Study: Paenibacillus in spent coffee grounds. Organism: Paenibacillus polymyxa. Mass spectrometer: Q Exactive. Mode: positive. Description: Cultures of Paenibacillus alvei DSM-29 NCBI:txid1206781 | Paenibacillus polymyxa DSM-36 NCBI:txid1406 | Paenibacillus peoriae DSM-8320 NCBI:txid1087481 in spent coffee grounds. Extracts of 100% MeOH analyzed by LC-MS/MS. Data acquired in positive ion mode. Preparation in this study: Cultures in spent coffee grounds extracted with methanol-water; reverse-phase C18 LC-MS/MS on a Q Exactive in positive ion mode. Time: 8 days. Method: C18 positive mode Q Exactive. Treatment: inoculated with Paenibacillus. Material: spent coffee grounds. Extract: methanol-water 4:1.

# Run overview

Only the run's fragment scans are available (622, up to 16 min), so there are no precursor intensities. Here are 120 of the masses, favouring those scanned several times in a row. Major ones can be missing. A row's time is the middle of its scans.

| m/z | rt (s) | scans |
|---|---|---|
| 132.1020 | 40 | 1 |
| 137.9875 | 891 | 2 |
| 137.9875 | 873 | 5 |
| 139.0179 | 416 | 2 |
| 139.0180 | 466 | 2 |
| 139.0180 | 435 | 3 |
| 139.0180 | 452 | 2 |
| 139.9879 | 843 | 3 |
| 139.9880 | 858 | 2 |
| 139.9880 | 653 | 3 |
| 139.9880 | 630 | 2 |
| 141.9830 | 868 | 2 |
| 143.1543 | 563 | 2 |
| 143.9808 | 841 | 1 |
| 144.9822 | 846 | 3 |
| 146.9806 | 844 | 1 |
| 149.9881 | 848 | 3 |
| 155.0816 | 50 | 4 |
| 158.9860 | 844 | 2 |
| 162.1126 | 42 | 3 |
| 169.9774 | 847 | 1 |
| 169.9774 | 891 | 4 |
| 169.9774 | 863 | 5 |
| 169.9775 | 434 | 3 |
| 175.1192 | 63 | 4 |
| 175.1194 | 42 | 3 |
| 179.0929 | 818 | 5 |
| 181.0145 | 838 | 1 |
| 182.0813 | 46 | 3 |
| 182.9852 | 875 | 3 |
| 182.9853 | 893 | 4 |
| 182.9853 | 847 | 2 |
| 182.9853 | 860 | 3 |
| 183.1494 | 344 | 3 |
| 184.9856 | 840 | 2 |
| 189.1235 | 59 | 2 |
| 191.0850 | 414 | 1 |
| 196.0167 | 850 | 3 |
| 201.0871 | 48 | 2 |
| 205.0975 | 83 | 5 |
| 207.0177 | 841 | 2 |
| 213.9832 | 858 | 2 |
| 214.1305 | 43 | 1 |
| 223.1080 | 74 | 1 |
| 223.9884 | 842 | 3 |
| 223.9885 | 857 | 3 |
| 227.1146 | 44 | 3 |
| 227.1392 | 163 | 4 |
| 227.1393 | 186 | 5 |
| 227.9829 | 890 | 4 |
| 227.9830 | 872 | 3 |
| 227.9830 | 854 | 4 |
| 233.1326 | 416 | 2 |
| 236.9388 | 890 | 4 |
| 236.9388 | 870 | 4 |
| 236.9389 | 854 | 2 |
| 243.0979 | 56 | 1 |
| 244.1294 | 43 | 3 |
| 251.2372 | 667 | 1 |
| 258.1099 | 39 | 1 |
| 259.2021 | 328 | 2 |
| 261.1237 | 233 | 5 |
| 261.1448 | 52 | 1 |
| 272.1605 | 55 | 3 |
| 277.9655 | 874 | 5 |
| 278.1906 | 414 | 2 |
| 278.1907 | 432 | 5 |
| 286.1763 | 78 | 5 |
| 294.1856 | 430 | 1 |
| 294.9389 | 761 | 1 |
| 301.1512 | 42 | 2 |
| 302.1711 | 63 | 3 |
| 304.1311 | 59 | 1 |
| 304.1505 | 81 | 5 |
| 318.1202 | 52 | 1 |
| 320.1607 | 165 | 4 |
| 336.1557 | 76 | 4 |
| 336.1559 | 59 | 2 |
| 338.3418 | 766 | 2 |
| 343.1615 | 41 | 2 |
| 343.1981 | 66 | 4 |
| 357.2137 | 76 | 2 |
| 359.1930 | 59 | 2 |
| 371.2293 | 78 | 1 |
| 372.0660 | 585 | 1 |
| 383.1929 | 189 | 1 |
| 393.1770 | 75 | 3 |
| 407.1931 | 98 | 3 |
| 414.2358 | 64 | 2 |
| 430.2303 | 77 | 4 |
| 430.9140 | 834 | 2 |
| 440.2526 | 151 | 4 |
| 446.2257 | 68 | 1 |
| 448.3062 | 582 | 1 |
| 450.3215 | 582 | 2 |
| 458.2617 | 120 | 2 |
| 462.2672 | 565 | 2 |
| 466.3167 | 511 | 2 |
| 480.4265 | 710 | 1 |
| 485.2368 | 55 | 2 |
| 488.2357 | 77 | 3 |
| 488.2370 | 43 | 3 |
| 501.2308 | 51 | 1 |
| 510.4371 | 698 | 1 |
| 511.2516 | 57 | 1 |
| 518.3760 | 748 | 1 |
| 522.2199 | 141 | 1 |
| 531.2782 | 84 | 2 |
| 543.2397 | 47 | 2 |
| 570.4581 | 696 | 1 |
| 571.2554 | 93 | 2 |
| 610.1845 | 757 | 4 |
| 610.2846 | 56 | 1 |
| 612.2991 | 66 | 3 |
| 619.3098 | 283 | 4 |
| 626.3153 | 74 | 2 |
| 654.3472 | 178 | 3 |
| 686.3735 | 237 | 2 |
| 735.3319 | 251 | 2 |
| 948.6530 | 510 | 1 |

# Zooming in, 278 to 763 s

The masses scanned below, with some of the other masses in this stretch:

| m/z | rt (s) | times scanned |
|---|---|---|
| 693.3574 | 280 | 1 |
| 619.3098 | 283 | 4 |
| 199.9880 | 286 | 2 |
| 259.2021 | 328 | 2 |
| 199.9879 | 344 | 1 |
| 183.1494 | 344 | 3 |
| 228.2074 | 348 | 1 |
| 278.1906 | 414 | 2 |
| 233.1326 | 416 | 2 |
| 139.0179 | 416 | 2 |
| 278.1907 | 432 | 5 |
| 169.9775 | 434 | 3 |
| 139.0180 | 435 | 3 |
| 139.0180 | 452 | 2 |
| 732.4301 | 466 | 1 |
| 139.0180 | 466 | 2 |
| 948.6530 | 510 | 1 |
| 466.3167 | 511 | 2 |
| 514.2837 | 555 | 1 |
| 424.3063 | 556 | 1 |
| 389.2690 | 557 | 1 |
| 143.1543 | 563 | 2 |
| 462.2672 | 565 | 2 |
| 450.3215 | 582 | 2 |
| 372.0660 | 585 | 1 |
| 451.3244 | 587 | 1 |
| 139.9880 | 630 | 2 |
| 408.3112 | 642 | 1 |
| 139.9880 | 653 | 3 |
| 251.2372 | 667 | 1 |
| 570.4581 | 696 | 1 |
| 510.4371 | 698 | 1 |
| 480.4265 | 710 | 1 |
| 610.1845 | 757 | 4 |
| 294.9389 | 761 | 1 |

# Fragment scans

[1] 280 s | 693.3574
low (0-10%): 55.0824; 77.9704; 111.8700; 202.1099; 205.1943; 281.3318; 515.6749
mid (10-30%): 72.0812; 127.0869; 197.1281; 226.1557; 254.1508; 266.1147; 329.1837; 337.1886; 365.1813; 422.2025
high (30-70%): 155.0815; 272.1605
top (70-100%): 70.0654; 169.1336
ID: Ion C31H49N8O10+, likely [M+H]+ of C31H48N8O10; structure open. Confidence 0.82. Likely class: Polypeptides.
Annotated peaks:
  70.0654 = C4H8N+
  72.0812 = C4H10N+
  127.0869 = C6H11N2O+
  155.0815 = C7H11N2O2+
  169.1336 = C9H17N2O+
  197.1281 = C10H17N2O2+
  205.1943 = C15H25+
  226.1557 = C11H20N3O2+
  254.1508 = C12H20N3O3+
  272.1605 = C12H22N3O4+
  329.1837 = C15H21N8O+
Candidates for C31H48N8O10 [M+H]+, with the chance of each:
  CC(C)C(NC(=O)C1CCCN1C(=O)CNC(=O)C1CCC(=O)N1)C(=O)NCC(=O)N1CCCC1C(=O)NC(C(=O)NCC(=O)O)C(C)C (in silico), p=0.14
  other, p=0.86

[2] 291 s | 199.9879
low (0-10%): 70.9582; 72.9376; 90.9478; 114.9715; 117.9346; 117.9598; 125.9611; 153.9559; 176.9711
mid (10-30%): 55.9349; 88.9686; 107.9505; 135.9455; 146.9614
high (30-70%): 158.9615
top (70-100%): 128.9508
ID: Reads as inorganic or metal-containing ion. Confidence 0.80.

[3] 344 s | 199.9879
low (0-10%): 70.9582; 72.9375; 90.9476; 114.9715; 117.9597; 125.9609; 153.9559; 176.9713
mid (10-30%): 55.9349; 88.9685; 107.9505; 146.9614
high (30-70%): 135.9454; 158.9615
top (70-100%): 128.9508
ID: Reads as inorganic or metal-containing ion. Confidence 0.80.

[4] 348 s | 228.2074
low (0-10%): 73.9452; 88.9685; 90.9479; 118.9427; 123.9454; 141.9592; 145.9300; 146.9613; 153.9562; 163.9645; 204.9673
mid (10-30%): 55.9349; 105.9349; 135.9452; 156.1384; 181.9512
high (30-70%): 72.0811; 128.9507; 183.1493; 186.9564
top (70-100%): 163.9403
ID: Best ion formula, uncertain: C12H26N3O+. The call may need more than this one scan. Some main peaks are unassigned, so the spectrum may be mixed.

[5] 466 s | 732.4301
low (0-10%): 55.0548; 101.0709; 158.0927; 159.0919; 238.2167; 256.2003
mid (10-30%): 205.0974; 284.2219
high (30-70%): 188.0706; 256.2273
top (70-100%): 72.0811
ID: Small ions: 159.0919 C10H11N2+, 158.0927 C6H12N3O2+, 101.0709 C4H9N2O+, 72.0811 C4H10N+.

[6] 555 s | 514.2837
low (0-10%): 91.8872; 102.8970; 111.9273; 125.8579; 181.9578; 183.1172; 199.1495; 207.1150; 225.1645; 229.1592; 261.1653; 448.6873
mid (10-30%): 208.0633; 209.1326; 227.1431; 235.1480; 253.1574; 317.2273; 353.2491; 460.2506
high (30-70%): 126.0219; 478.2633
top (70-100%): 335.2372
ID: [M+H]+ of C26H43NO7S; a weak lead is 7-oxo-taurodeoxycholate, CC(CCC(=O)NCCS(=O)(=O)O)C1CCC2C3C(=O)CC4CC(O)CCC4(C)C3CC(O)C12C or something close to it. Confidence 0.52. Likely class: Steroids and steroid derivatives.
Annotated peaks:
  126.0219 = C2H8NO3S+
  183.1172 = C14H15+
  208.0633 = C7H14NO4S+
  209.1326 = C16H17+
  225.1645 = C17H21+
  227.1431 = C16H19O+
  229.1592 = C16H21O+
  235.1480 = C18H19+
  317.2273 = C24H29+
  335.2372 = C24H31O+
  460.2506 = C26H38NO4S+
  478.2633 = C26H40NO5S+
Candidates for C26H43NO7S [M+H]+, with the chance of each:
  7-oxo-taurodeoxycholate, CC(CCC(=O)NCCS(=O)(=O)O)C1CCC2C3C(=O)CC4CC(O)CCC4(C)C3CC(O)C12C, p=0.32
  other, p=0.68

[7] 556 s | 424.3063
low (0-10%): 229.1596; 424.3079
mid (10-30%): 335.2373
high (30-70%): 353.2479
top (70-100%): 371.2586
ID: Tentatively 3-Dehydrocholic acid, CC(CCC(=O)O)C1CCC2C3C(O)CC4CC(=O)CCC4(C)C3CC(O)C12C (C24H38O5, [M+NH4]+). Confidence 0.68. Likely class: Steroids and steroid derivatives.
Annotated peaks:
  229.1596 = C16H21O+
  335.2373 = C24H31O+
  353.2479 = C24H33O2+
  371.2586 = C24H35O3+
  424.3079 = C24H42NO5+ (precursor)
Candidates for C24H38O5 [M+NH4]+, with the chance of each:
  3-Dehydrocholic acid, CC(CCC(=O)O)C1CCC2C3C(O)CC4CC(=O)CCC4(C)C3CC(O)C12C, p=0.68
  other, p=0.32

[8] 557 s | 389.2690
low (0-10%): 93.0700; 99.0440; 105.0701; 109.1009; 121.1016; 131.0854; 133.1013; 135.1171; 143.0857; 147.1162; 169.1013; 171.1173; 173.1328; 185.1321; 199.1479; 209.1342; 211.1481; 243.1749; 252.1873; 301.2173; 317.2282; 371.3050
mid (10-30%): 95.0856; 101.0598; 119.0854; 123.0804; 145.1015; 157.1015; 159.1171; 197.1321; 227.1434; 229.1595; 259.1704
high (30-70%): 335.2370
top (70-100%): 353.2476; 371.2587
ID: Appears at about the same time as scan 7, and together they fit one molecule, C24H38O5, as [M+NH4]+ there and [M+H-H2O]+ here. That would make the ion C24H37O4+.
Annotated peaks:
  93.0700 = C7H9+
  95.0856 = C7H11+
  99.0440 = C5H7O2+
  101.0598 = C5H9O2+
  105.0701 = C8H9+
  109.1009 = C8H13+
  119.0854 = C9H11+
  121.1016 = C9H13+
  123.0804 = C8H11O+
  131.0854 = C10H11+
  133.1013 = C10H13+
  135.1171 = C10H15+
  143.0857 = C11H11+
  145.1015 = C11H13+
  147.1162 = C11H15+
  157.1015 = C12H13+
  159.1171 = C12H15+
  169.1013 = C13H13+
  171.1173 = C13H15+
  173.1328 = C13H17+
  185.1321 = C14H17+
  197.1321 = C15H17+
  199.1479 = C15H19+
  211.1481 = C16H19+
  227.1434 = C16H19O+
  229.1595 = C16H21O+
  243.1749 = C17H23O+
  259.1704 = C17H23O2+
  301.2173 = C20H29O2+
  335.2370 = C24H31O+
  353.2476 = C24H33O2+
  371.2587 = C24H35O3+
Candidates, with the chance of each:
  3beta,7alpha,12alpha-Trihydroxychol-5-en-24-oic Acid, CC(CCC(=O)O)C1CCC2C3C(O)C=C4CC(O)CCC4(C)C3CC(O)C12C as [M+H-H2O]+, p=0.11
  CC(CCC(=O)O)C1CCC2C3C(O)C(O)C4CC(O)CCC4(C)C3CC(O)C12C as [M+H-2H2O]+, p=0.05
  CC(CCC(=O)O)C1CCC2C3C(=O)C(O)C4CC(O)CCC4(C)C3CCC12C as [M+H-H2O]+, p=0.04
  other, p=0.80

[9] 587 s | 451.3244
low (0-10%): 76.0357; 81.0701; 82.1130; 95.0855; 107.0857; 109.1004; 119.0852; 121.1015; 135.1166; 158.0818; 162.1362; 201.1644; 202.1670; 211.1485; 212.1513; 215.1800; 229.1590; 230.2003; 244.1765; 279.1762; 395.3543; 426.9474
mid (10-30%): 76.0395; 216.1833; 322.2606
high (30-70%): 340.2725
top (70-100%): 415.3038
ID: Composition C26H44NO5+; not identified further. The selected precursor is its M+1 isotope peak.

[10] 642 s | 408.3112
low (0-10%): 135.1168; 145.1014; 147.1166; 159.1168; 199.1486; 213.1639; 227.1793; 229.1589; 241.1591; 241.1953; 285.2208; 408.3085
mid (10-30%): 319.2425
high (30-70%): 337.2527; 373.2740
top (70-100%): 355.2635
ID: [M+NH4]+ of C24H38O4; a weak lead is 7alpha-hydroxy-3-oxo-5beta-cholan-24-oate, CC(CCC(=O)O)C1CCC2C3C(O)CC4CC(=O)CCC4(C)C3CCC12C or something close to it. Confidence 0.67. Likely class: Steroids and steroid derivatives.
Annotated peaks:
  135.1168 = C10H15+
  159.1168 = C12H15+
  213.1639 = C16H21+
  319.2425 = C24H31+
  337.2527 = C24H33O+
  355.2635 = C24H35O2+
  373.2740 = C24H37O3+
  408.3085 = C24H42NO4+ (precursor)

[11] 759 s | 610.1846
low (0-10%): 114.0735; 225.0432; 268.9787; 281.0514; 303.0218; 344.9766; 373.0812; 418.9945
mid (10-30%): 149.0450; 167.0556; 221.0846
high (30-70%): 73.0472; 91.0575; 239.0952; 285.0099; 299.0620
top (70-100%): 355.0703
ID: Reads as siloxane background ion. Confidence 0.95.

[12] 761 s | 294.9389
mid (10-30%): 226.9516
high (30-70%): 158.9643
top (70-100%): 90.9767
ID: Reads as salt cluster ion. Confidence 0.80.

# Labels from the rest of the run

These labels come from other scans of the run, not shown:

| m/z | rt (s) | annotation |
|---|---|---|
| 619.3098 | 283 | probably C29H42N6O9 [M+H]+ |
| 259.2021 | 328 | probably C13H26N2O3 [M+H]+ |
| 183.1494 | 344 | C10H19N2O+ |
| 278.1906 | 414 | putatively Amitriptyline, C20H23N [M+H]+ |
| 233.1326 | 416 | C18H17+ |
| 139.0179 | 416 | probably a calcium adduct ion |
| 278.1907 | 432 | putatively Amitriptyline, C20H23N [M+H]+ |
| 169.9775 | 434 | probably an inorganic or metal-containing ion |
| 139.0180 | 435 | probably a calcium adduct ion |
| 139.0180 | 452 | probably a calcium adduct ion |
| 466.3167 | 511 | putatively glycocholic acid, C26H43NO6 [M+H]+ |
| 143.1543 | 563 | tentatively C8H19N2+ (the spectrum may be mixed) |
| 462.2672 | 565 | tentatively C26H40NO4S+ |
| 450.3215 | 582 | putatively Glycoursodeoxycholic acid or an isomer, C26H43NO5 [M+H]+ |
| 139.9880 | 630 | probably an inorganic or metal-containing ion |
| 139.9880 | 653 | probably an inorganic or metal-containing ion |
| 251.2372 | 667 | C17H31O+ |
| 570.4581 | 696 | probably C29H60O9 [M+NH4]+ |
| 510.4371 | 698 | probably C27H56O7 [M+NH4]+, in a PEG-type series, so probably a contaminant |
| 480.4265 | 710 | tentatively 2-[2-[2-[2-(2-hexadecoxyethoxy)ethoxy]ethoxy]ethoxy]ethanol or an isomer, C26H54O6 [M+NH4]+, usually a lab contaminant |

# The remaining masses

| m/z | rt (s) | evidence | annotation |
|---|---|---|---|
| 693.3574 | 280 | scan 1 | probably C31H48N8O10 [M+H]+ |
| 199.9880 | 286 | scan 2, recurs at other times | probably an inorganic or metal-containing ion (perhaps background, or a peak's tail) |
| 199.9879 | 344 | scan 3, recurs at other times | probably an inorganic or metal-containing ion (perhaps background, or a peak's tail) |
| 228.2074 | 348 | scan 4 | tentatively C12H26N3O+ (the spectrum may be mixed) |
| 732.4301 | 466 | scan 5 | unknown |
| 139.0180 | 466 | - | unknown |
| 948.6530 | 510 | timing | probably [2M+NH4]+ of the molecule that gives 466.3167 (putatively glycocholic acid) |
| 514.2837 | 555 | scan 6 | tentatively 7-oxo-taurodeoxycholate or an isomer, C26H43NO7S [M+H]+ |
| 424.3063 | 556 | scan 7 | tentatively 3-Dehydrocholic acid, C24H38O5 [M+NH4]+ |
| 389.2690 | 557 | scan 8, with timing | probably [M+H-H2O]+ of the molecule that gives 424.3063 (tentatively 3-Dehydrocholic acid) |
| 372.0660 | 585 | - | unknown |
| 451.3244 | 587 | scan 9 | perhaps an isotope peak of C26H44NO5+ |
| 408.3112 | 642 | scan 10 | tentatively 7alpha-hydroxy-3-oxo-5beta-cholan-24-oate or an isomer, C24H38O4 [M+NH4]+ |
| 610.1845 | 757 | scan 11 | probably a siloxane background ion |
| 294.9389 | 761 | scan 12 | probably a salt cluster ion |

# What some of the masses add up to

- At 511 s, 2 masses probably come from one molecule, putatively glycocholic acid (C26H43NO6): 466.3167 [M+H]+ and 948.6530 [2M+NH4]+.
- At 556 s, 2 masses probably come from one molecule, tentatively 3-Dehydrocholic acid (C24H38O5): 424.3063 [M+NH4]+ and 389.2690 [M+H-H2O]+.